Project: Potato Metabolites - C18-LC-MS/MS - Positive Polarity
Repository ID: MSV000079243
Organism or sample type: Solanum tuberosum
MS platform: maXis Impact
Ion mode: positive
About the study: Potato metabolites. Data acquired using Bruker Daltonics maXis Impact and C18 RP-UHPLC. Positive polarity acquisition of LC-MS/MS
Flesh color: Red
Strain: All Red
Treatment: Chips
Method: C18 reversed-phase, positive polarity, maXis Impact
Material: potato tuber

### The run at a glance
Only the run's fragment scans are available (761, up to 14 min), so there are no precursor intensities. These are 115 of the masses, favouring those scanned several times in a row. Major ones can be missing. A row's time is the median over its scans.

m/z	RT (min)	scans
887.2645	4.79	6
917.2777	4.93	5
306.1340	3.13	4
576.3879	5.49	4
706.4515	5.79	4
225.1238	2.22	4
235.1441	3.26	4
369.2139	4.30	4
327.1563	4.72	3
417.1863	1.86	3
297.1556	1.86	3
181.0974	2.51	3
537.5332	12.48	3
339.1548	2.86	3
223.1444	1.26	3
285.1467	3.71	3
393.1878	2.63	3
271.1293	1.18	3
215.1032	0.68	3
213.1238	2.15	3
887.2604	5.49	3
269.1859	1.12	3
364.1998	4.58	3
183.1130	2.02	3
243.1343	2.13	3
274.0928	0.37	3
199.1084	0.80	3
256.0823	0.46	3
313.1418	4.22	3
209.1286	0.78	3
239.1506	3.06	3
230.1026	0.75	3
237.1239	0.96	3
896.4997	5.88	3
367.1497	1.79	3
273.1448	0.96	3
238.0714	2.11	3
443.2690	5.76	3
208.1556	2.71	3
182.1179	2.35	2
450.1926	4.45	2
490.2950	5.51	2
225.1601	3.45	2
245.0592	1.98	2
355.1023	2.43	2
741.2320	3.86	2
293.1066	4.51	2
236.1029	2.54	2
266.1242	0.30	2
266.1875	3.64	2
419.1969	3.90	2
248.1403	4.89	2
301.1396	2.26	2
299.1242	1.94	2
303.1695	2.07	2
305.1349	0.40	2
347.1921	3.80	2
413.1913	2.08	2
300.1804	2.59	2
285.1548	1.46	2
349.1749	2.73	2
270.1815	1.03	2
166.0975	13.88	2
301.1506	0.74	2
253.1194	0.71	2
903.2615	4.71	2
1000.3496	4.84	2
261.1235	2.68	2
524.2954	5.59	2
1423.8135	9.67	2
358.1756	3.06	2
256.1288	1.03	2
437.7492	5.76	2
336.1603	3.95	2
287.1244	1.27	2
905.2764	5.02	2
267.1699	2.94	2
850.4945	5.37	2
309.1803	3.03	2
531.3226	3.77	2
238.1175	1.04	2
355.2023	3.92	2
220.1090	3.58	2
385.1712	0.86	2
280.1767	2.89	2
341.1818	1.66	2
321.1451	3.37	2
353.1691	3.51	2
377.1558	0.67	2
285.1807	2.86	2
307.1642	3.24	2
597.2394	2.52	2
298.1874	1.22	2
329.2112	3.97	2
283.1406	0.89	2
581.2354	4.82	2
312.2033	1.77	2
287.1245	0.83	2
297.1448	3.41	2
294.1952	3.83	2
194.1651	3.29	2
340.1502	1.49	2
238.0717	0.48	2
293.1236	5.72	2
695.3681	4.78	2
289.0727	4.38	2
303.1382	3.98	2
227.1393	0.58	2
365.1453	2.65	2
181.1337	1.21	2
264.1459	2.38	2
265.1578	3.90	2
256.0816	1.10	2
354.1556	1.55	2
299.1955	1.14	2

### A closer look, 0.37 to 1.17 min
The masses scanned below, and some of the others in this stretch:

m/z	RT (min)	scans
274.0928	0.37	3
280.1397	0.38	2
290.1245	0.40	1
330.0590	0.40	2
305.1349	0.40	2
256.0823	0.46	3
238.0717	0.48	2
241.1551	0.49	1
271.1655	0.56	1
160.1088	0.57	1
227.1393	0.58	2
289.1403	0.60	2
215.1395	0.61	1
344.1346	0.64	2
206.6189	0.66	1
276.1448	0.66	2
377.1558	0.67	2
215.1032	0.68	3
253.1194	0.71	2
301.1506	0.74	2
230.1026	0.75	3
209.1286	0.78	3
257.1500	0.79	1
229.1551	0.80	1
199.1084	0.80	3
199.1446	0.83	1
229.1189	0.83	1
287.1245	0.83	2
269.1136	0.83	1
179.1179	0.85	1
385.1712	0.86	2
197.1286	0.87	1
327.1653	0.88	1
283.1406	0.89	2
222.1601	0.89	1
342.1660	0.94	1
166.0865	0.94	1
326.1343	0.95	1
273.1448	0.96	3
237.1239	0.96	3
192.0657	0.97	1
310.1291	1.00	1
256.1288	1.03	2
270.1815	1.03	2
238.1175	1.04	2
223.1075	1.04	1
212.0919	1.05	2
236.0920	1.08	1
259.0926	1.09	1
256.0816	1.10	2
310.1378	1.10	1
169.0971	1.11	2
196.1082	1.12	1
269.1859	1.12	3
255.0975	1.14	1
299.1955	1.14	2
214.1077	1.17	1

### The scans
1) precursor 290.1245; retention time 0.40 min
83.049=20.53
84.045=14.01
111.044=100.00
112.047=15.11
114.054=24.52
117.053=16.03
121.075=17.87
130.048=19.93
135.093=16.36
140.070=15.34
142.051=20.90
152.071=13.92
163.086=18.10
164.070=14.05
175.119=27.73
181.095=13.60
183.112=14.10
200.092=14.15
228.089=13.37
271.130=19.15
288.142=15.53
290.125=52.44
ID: Tentatively O=CC(NCc1ccc(CO)o1)C(O)C(O)C(O)CO or a related isomer (C12H19NO7, [M+H]+). A better scan would help confirm this. (p = 0.59).
Peak assignments: 83.049 = C5H7O+; 84.045 = C4H6NO+; 111.044 = C6H7O2+; 114.054 = C5H8NO2+; 140.070 = C7H10NO2+; 142.051 = C6H8NO3+; 152.071 = C8H10NO2+; 164.070 = C9H10NO2+; 200.092 = C9H14NO4+ (loss of C3H6O3); 290.125 = C12H20NO7+ (precursor)
Chance of each structure for C12H19NO7 [M+H]+: O=CC(NCc1ccc(CO)o1)C(O)C(O)C(O)CO (0.14); not listed (0.86)

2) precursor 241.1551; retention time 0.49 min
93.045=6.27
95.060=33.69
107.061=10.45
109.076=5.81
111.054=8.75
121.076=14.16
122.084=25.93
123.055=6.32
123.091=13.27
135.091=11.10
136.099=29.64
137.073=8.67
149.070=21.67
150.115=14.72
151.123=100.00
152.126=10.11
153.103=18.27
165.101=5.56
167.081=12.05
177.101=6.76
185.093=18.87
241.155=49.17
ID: C12H21N2O3+; most likely C12H20N2O3 as [M+H]+. No structure assigned. (p = 0.90).
Peak assignments: 93.045 = C5H5N2+; 95.060 = C5H7N2+; 107.061 = C6H7N2+; 109.076 = C6H9N2+; 121.076 = C7H9N2+; 122.084 = C7H10N2+•; 123.055 = C6H7N2O+; 123.091 = C7H11N2+; 135.091 = C8H11N2+; 136.099 = C8H12N2+•; 150.115 = C9H14N2+•; 151.123 = C9H15N2+ (loss of C3H6O3); 153.103 = C8H13N2O+ (loss of C4H8O2); 165.101 = C9H13N2O+ (loss of C3H8O2); 167.081 = C8H11N2O2+ (loss of C4H10O); 177.101 = C10H13N2O+; 185.093 = C8H13N2O3+ (loss of C4H8); 241.155 = C12H21N2O3+ (precursor)

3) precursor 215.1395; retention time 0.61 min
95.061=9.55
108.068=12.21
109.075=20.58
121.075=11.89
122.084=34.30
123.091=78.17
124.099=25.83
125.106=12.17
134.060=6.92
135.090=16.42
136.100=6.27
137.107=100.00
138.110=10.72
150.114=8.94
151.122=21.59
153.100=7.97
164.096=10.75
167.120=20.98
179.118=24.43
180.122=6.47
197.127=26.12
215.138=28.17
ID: C10H19N2O3+; most likely C10H18N2O3 as [M+H]+. No structure assigned. (p = 0.98).
Peak assignments: 95.061 = C5H7N2+; 108.068 = C6H8N2+•; 109.075 = C6H9N2+; 121.075 = C7H9N2+; 122.084 = C7H10N2+•; 123.091 = C7H11N2+ (loss of C3H8O3); 125.106 = C7H13N2+ (loss of C3H6O3); 134.060 = C8H8NO+; 137.107 = C8H13N2+ (loss of C2H6O3); 150.114 = C6H16NO3+ (loss of C4H3N); 151.122 = C9H15N2+ (loss of CH2O2 + H2O); 164.096 = C9H12N2O+•; 179.118 = C10H15N2O+ (loss of 2 H2O); 197.127 = C10H17N2O2+ (loss of H2O); 215.138 = C10H19N2O3+ (precursor)

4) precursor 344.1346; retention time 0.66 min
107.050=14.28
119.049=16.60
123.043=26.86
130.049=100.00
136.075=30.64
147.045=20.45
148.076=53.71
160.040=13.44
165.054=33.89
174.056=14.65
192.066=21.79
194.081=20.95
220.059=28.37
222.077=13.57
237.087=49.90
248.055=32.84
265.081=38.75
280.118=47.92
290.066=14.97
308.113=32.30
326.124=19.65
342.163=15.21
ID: C15H22NO8+; most likely C15H21NO8 as [M+H]+. No structure assigned. (p = 0.97). Likely class: Carboxylic acids and derivatives.
Peak assignments: 107.050 = C7H7O+; 119.049 = C8H7O+; 123.043 = C7H7O2+; 130.049 = C5H8NO3+; 136.075 = C8H10NO+; 147.045 = C9H7O2+; 148.076 = C9H10NO+; 160.040 = C9H6NO2+; 165.054 = C9H9O3+; 192.066 = C10H10NO3+; 194.081 = C10H12NO3+; 222.077 = C11H12NO4+; 248.055 = C12H10NO5+; 280.118 = C14H18NO5+ (loss of CH2O2 + H2O); 308.113 = C15H18NO6+ (loss of 2 H2O); 326.124 = C15H20NO7+ (loss of H2O)

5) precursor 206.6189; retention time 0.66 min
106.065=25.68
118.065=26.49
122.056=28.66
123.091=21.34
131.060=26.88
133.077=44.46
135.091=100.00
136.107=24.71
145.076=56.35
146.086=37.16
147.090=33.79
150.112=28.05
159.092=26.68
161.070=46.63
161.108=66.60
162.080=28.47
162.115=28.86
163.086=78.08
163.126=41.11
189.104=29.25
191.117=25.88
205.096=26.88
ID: Formula: undetermined. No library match.

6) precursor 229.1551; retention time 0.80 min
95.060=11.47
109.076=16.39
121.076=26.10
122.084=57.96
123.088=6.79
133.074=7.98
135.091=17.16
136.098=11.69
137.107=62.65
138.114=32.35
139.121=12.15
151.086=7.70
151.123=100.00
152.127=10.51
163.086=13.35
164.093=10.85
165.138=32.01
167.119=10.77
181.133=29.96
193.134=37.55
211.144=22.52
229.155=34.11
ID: C11H21N2O3+; most likely C11H20N2O3 as [M+H]+. No structure assigned. (p = 0.97).
Peak assignments: 95.060 = C5H7N2+; 109.076 = C6H9N2+; 121.076 = C7H9N2+; 122.084 = C7H10N2+•; 135.091 = C8H11N2+; 136.098 = C8H12N2+•; 137.107 = C8H13N2+ (loss of C3H8O3); 151.086 = C8H11N2O+; 151.123 = C9H15N2+ (loss of C2H6O3); 163.086 = C9H11N2O+; 164.093 = C9H12N2O+•; 165.138 = C10H17N2+ (loss of CH2O2 + H2O); 167.119 = C9H15N2O+ (loss of C2H6O2); 181.133 = C10H17N2O+ (loss of CH4O2); 193.134 = C11H17N2O+ (loss of 2 H2O); 211.144 = C11H19N2O2+ (loss of H2O); 229.155 = C11H21N2O3+ (precursor)

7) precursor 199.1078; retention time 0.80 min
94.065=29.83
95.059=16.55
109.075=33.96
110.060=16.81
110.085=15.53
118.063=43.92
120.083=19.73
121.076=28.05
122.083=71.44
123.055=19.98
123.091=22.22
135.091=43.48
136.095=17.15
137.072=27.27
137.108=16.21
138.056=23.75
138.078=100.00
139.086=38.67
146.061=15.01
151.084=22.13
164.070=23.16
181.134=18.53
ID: C9H15N2O3+; most likely C9H14N2O3 as [M+H]+. No structure assigned. (p = 0.95).
Peak assignments: 94.065 = C6H8N+; 95.059 = C5H7N2+; 109.075 = C6H9N2+ (loss of C3H6O3); 110.060 = C6H8NO+ (loss of C3H7NO2); 121.076 = C7H9N2+ (loss of C2H6O3); 122.083 = C7H10N2+•; 123.055 = C6H7N2O+ (loss of C3H8O2); 123.091 = C7H11N2+ (loss of C2H4O3); 135.091 = C8H11N2+ (loss of CH2O2 + H2O); 137.072 = C7H9N2O+ (loss of C2H6O2); 137.108 = C8H13N2+ (loss of CH2O3); 138.056 = C7H8NO2+ (loss of C2H7NO); 138.078 = C7H10N2O+•; 139.086 = C7H11N2O+ (loss of C2H4O2); 146.061 = C9H8NO+ (loss of 2 H2O + NH3); 164.070 = C9H10NO2+ (loss of H2O + NH3)

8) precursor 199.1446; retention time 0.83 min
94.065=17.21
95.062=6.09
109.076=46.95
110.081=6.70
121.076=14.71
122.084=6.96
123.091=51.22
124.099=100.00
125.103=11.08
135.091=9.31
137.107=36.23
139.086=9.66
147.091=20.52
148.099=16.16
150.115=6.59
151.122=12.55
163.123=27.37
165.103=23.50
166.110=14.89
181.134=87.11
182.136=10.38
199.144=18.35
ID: The ion is C10H19N2O2+. (p = 0.99).
Peak assignments: 94.065 = C6H8N+; 109.076 = C6H9N2+ (loss of C4H10O2); 121.076 = C7H9N2+; 123.091 = C7H11N2+ (loss of C3H8O2); 135.091 = C8H11N2+; 137.107 = C8H13N2+ (loss of C2H6O2); 139.086 = C7H11N2O+ (loss of C3H8O); 147.091 = C9H11N2+; 148.099 = C9H12N2+•; 151.122 = C9H15N2+ (loss of CH4O2); 163.123 = C10H15N2+ (loss of 2 H2O); 165.103 = C9H13N2O+; 166.110 = C9H14N2O+•; 181.134 = C10H17N2O+ (loss of H2O); 199.144 = C10H19N2O2+ (precursor)

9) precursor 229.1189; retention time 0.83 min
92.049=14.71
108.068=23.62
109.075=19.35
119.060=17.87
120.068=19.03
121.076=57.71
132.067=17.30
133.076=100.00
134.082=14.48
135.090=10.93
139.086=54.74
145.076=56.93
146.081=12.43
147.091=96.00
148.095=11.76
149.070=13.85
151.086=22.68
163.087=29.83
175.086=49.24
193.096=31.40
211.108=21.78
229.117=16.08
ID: C10H17N2O4+; most likely C10H16N2O4 as [M+H]+. No structure assigned. (p = 1.00). Likely class: Diazines.
Peak assignments: 92.049 = C6H6N+; 108.068 = C6H8N2+•; 109.075 = C6H9N2+; 119.060 = C7H7N2+; 120.068 = C7H8N2+•; 121.076 = C7H9N2+; 133.076 = C8H9N2+; 139.086 = C7H11N2O+ (loss of C3H6O3); 145.076 = C9H9N2+; 147.091 = C9H11N2+; 149.070 = C8H9N2O+; 151.086 = C8H11N2O+ (loss of C2H6O3); 163.087 = C9H11N2O+; 175.086 = C10H11N2O+ (loss of 3 H2O); 193.096 = C10H13N2O2+ (loss of 2 H2O); 211.108 = C10H15N2O3+ (loss of H2O); 229.117 = C10H17N2O4+ (precursor)

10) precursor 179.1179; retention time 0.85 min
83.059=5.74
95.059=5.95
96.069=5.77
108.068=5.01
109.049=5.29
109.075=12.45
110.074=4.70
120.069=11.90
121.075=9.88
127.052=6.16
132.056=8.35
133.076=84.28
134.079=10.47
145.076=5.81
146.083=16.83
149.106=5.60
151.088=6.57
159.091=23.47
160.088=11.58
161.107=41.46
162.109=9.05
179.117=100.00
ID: The ion is C10H15N2O+. (p = 0.99).
Peak assignments: 83.059 = C4H7N2+ (loss of C6H8O); 109.075 = C6H9N2+ (loss of C4H6O); 120.069 = C7H8N2+•; 121.075 = C7H9N2+ (loss of C3H6O); 133.076 = C8H9N2+ (loss of C2H6O); 145.076 = C9H9N2+; 146.083 = C9H10N2+•; 151.088 = C8H11N2O+ (loss of C2H4); 161.107 = C10H13N2+ (loss of H2O); 179.117 = C10H15N2O+ (precursor)

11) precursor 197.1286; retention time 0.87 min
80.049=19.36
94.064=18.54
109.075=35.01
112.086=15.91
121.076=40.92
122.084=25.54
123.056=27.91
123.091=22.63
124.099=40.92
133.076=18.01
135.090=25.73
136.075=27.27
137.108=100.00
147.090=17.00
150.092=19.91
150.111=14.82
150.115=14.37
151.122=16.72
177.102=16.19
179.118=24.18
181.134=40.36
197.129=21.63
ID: Ion formula probably C10H17N2O2+. (p = 0.90).
Peak assignments: 80.049 = C5H6N+; 94.064 = C6H8N+; 109.075 = C6H9N2+ (loss of C4H8O2); 121.076 = C7H9N2+ (loss of C3H8O2); 122.084 = C7H10N2+•; 123.056 = C6H7N2O+ (loss of C4H10O); 123.091 = C7H11N2+ (loss of C3H6O2); 133.076 = C8H9N2+; 136.075 = C8H10NO+ (loss of C2H7NO); 137.108 = C8H13N2+ (loss of C2H4O2); 150.092 = C9H12NO+ (loss of CH5NO); 150.115 = C9H14N2+•; 151.122 = C9H15N2+ (loss of CH2O2); 179.118 = C10H15N2O+ (loss of H2O)

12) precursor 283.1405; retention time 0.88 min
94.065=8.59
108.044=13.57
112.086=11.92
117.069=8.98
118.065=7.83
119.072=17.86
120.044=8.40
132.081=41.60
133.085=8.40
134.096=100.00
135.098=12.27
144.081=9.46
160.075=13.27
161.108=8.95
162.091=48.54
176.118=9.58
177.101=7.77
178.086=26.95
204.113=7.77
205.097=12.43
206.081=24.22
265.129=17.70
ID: C12H19N4O4+; most likely C12H18N4O4 as [M+H]+. No structure assigned. (p = 0.93). Likely class: Carboxylic acids and derivatives.
Peak assignments: 94.065 = C6H8N+; 108.044 = C6H6NO+; 112.086 = C5H10N3+; 117.069 = C9H9+; 118.065 = C8H8N+; 119.072 = C8H9N+•; 120.044 = C7H6NO+; 132.081 = C9H10N+; 134.096 = C9H12N+; 144.081 = C10H10N+; 160.075 = C10H10NO+; 161.108 = C10H13N2+; 162.091 = C10H12NO+; 176.118 = C10H14N3+; 177.101 = C10H13N2O+; 178.086 = C10H12NO2+; 204.113 = C11H14N3O+ (loss of CH5NO3); 205.097 = C11H13N2O2+ (loss of CH6N2O2); 206.081 = C11H12NO3+ (loss of CH7N3O); 265.129 = C12H17N4O3+ (loss of H2O)

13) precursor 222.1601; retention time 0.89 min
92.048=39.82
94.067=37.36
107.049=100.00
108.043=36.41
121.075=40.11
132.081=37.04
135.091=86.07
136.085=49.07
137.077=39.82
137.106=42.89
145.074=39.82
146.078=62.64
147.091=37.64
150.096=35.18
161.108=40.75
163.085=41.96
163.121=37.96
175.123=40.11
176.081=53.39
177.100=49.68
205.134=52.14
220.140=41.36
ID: Ion formula probably C12H20N3O+. Some main peaks are unassigned, so the spectrum may be mixed.

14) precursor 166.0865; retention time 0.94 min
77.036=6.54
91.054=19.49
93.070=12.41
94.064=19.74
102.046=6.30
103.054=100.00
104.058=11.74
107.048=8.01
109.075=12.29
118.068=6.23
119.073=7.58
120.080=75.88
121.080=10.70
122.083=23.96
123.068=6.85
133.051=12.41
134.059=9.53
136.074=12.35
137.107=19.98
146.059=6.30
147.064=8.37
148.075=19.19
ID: The ion is C9H12NO2+. (p = 1.00).
Peak assignments: 91.054 = C7H7+ (loss of C2H5NO2); 93.070 = C7H9+ (loss of C2H3NO2); 94.064 = C6H8N+ (loss of C3H4O2); 103.054 = C8H7+ (loss of CH5NO2); 107.048 = C7H7O+ (loss of C2H5NO); 120.080 = C8H10N+ (loss of CH2O2); 136.074 = C8H10NO+ (loss of CH2O); 148.075 = C9H10NO+ (loss of H2O)

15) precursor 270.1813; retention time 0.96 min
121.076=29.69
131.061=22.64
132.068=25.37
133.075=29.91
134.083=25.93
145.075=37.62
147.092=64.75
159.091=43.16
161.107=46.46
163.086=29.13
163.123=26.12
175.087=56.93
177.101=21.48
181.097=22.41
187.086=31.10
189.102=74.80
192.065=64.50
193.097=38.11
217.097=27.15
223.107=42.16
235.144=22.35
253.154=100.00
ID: C13H24N3O3+ fits the precursor's mass; [M+H]+ of C13H23N3O3. Structure not assigned.
Peak assignments: 121.076 = C7H9N2+; 131.061 = C8H7N2+; 132.068 = C8H8N2+•; 133.075 = C8H9N2+; 134.083 = C8H10N2+•; 145.075 = C9H9N2+; 147.092 = C9H11N2+; 159.091 = C10H11N2+; 161.107 = C10H13N2+; 163.123 = C10H15N2+; 175.087 = C10H11N2O+; 177.101 = C10H13N2O+; 181.097 = C9H13N2O2+ (loss of C4H11NO); 189.102 = C11H13N2O+; 193.097 = C10H13N2O2+; 235.144 = C13H19N2O2+ (loss of H2O + NH3); 253.154 = C13H21N2O3+ (loss of NH3)

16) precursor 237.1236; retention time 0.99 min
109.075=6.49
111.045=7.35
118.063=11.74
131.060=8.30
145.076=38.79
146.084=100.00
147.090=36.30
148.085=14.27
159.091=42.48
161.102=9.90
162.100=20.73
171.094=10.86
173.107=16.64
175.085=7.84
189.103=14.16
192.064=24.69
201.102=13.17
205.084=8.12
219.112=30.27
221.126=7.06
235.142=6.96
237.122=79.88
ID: The ion is C12H17N2O3+. (p = 1.00).
Peak assignments: 109.075 = C6H9N2+; 111.045 = C6H7O2+; 131.060 = C8H7N2+; 145.076 = C9H9N2+ (loss of C3H8O3); 146.084 = C9H10N2+•; 159.091 = C10H11N2+ (loss of C2H6O3); 173.107 = C11H13N2+ (loss of CH2O2 + H2O); 189.103 = C11H13N2O+ (loss of CH4O2); 192.064 = C10H10NO3+ (loss of C2H7N); 201.102 = C12H13N2O+ (loss of 2 H2O); 219.112 = C12H15N2O2+ (loss of H2O); 237.122 = C12H17N2O3+ (precursor)

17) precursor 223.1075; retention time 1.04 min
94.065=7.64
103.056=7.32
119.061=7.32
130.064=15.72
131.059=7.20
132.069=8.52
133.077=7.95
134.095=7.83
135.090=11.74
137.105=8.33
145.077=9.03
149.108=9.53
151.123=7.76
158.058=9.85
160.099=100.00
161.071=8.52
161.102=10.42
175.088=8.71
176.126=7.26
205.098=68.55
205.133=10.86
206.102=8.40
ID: The ion is C11H15N2O3+. (p = 0.97).
Peak assignments: 94.065 = C6H8N+; 119.061 = C7H7N2+; 130.064 = C9H8N+ (loss of C2H7NO3); 133.077 = C8H9N2+ (loss of C3H6O3); 145.077 = C9H9N2+ (loss of C2H6O3); 149.108 = C9H13N2+ (loss of C2H2O3); 151.123 = C9H15N2+ (loss of C2O3); 160.099 = C10H12N2+•; 161.071 = C9H9N2O+ (loss of C2H6O2); 205.098 = C11H13N2O2+ (loss of H2O)

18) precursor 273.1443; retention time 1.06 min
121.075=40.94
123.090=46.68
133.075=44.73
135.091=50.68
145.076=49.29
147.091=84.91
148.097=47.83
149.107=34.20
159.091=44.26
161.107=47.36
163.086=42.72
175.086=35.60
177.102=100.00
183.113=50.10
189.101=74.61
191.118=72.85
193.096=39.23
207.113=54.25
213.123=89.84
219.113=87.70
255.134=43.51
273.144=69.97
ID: C12H21N2O5+; most likely C12H20N2O5 as [M+H]+. No structure assigned. (p = 0.95). Likely class: Diazines.
Peak assignments: 121.075 = C7H9N2+; 133.075 = C8H9N2+; 135.091 = C8H11N2+; 145.076 = C9H9N2+; 147.091 = C9H11N2+; 148.097 = C6H14NO3+; 149.107 = C9H13N2+; 159.091 = C10H11N2+; 161.107 = C10H13N2+; 163.086 = C9H11N2O+; 175.086 = C10H11N2O+; 177.102 = C10H13N2O+; 183.113 = C9H15N2O2+ (loss of C3H6O3); 189.101 = C11H13N2O+; 191.118 = C11H15N2O+; 193.096 = C10H13N2O2+; 207.113 = C11H15N2O2+; 213.123 = C10H17N2O3+ (loss of C2H4O2); 219.113 = C12H15N2O2+ (loss of 3 H2O); 255.134 = C12H19N2O4+ (loss of H2O); 273.144 = C12H21N2O5+ (precursor)
Chance of each structure for C12H20N2O5 [M+H]+: 4-[5-(3,4-dihydroxybutyl)pyrazin-2-yl]butane-1,2,3-triol, OCC(O)CCc1cnc(CC(O)C(O)CO)cn1 (0.18); not listed (0.82)

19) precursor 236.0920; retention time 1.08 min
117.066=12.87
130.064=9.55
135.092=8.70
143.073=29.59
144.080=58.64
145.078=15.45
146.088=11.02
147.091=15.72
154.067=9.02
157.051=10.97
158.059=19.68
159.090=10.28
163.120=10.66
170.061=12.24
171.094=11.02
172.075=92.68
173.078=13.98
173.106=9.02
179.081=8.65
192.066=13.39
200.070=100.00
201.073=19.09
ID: Ion formula probably C12H14NO4+. This spectrum alone may not be enough to confirm it. (p = 0.55).
Peak assignments: 143.073 = C10H9N+•; 144.080 = C10H10N+ (loss of C2H4O4); 157.051 = C10H7NO+•; 158.059 = C10H8NO+ (loss of C2H6O3); 170.061 = C11H8NO+; 172.075 = C11H10NO+ (loss of CH2O2 + H2O); 192.066 = C10H10NO3+ (loss of C2H4O); 200.070 = C12H10NO2+ (loss of 2 H2O)

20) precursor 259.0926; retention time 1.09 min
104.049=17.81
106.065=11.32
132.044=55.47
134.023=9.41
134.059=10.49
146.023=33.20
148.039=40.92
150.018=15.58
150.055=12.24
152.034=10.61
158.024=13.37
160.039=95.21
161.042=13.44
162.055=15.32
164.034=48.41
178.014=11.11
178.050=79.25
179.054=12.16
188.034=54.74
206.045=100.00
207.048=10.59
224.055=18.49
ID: The ion is C10H15N2O6+. (p = 0.99).
Peak assignments: 104.049 = C7H6N+; 106.065 = C7H8N+; 132.044 = C8H6NO+; 134.023 = C7H4NO2+; 134.059 = C8H8NO+; 148.039 = C8H6NO2+; 150.018 = C7H4NO3+; 150.055 = C8H8NO2+; 152.034 = C7H6NO3+; 160.039 = C9H6NO2+; 162.055 = C9H8NO2+; 164.034 = C8H6NO3+; 178.050 = C9H8NO3+; 188.034 = C10H6NO3+; 206.045 = C10H8NO4+ (loss of 2 H2O + NH3); 224.055 = C10H10NO5+ (loss of H2O + NH3)

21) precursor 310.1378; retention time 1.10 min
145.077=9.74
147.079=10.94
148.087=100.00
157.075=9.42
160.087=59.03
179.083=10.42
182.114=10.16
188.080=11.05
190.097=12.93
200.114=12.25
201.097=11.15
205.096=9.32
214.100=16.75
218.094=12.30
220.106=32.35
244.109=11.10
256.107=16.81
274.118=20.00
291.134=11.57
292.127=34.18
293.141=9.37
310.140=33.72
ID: Neutral losses: H2O to 292.127, 2 H2O to 274.118, 3 H2O to 256.107, C6H10O5 to 148.087. Ranked ion formulas (unconfirmed): C14H20N3O5+, score 0.22. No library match.

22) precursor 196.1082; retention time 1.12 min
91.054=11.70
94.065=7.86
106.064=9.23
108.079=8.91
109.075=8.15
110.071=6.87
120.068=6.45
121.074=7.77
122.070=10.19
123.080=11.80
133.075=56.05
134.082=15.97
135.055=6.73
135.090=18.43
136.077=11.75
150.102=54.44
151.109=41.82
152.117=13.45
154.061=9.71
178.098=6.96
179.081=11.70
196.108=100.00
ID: The ion is C9H14N3O2+. (p = 1.00).
Peak assignments: 91.054 = C7H7+; 94.065 = C6H8N+; 106.064 = C7H8N+ (loss of C2H6N2O2); 109.075 = C6H9N2+ (loss of C3H5NO2); 110.071 = C5H8N3+ (loss of C4H6O2); 120.068 = C7H8N2+•; 122.070 = C6H8N3+ (loss of C3H6O2); 123.080 = C8H11O+ (loss of CH3N3O); 133.075 = C8H9N2+ (loss of CH5NO2); 135.055 = C7H7N2O+ (loss of C2H7NO); 136.077 = C8H10NO+ (loss of CH4N2O); 150.102 = C8H12N3+ (loss of CH2O2); 151.109 = C8H13N3+•; 154.061 = C6H8N3O2+ (loss of C3H6); 178.098 = C9H12N3O+ (loss of H2O); 179.081 = C9H11N2O2+ (loss of NH3); 196.108 = C9H14N3O2+ (precursor)

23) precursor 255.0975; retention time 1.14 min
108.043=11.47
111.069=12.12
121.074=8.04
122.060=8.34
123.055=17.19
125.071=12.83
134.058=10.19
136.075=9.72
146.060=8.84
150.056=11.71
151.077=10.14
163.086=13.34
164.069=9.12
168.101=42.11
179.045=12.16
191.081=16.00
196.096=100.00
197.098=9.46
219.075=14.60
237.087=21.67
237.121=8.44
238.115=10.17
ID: The ion is C11H15N2O5+. (p = 0.95).
Peak assignments: 108.043 = C6H6NO+; 122.060 = C7H8NO+; 123.055 = C6H7N2O+; 125.071 = C6H9N2O+; 136.075 = C8H10NO+; 146.060 = C9H8NO+; 150.056 = C8H8NO2+; 163.086 = C9H11N2O+ (loss of C2H4O4); 168.101 = C9H14NO2+ (loss of C2HNO3); 179.045 = C8H7N2O3+ (loss of C3H8O2); 191.081 = C10H11N2O2+ (loss of CH2O2 + H2O); 196.096 = C10H14NO3+ (loss of CHNO2); 219.075 = C11H11N2O3+ (loss of 2 H2O); 237.087 = C11H13N2O4+ (loss of H2O)

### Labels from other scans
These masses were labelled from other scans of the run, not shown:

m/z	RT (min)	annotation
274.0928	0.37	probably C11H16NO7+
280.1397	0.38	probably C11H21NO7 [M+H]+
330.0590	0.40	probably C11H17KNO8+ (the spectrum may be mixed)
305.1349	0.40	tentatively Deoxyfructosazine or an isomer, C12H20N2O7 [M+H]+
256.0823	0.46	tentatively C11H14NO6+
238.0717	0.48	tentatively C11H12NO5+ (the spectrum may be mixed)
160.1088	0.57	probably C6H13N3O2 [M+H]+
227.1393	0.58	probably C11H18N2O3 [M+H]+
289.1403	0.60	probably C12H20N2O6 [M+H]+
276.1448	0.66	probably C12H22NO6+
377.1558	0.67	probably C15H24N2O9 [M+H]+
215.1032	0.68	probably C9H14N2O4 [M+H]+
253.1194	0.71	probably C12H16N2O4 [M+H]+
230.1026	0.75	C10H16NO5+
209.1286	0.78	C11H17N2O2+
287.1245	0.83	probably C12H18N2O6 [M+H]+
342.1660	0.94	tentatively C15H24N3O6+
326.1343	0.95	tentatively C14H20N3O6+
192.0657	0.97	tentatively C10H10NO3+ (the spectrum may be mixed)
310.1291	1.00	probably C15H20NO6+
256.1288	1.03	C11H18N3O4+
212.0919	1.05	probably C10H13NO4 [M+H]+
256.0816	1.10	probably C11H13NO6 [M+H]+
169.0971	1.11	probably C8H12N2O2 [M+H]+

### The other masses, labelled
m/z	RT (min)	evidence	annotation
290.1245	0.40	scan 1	tentatively O=CC(NCc1ccc(CO)o1)C(O)C(O)C(O)CO or an isomer, C12H19NO7 [M+H]+
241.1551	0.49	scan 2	probably C12H20N2O3 [M+H]+
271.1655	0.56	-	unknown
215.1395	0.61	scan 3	probably C10H18N2O3 [M+H]+
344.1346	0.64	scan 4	probably C15H21NO8 [M+H]+
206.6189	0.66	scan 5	unknown
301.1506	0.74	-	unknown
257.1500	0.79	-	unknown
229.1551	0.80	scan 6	probably C11H20N2O3 [M+H]+
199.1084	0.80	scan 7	probably C9H14N2O3 [M+H]+
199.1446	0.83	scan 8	C10H19N2O2+
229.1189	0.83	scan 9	probably C10H16N2O4 [M+H]+
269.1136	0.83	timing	probably [M+H-H2O]+ of the molecule that gives 287.1245 (C12H18N2O6)
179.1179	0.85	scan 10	C10H15N2O+
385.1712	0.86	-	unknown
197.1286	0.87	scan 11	tentatively C10H17N2O2+
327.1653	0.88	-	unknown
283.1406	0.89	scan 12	probably C12H18N4O4 [M+H]+
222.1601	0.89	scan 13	tentatively C12H20N3O+ (the spectrum may be mixed)
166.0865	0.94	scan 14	C9H12NO2+
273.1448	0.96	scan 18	probably C12H20N2O5 [M+H]+
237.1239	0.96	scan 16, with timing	probably [M+H-2H2O]+ of the molecule that gives 273.1448 (C12H20N2O5)
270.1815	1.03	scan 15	probably C13H23N3O3 [M+H]+
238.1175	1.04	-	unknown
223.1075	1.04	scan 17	C11H15N2O3+
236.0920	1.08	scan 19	tentatively C12H14NO4+
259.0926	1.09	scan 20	C10H15N2O6+
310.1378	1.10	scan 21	unknown
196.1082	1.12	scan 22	C9H14N3O2+
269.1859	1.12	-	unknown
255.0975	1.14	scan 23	C11H15N2O5+
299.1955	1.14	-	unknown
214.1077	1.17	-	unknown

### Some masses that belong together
- At 0.83 min, 2 masses probably come from one molecule, C12H18N2O6: 287.1245 [M+H]+ and 269.1136 [M+H-H2O]+.
- At 0.96 min, 2 masses probably come from one molecule, C12H20N2O5: 273.1448 [M+H]+ and 237.1239 [M+H-2H2O]+.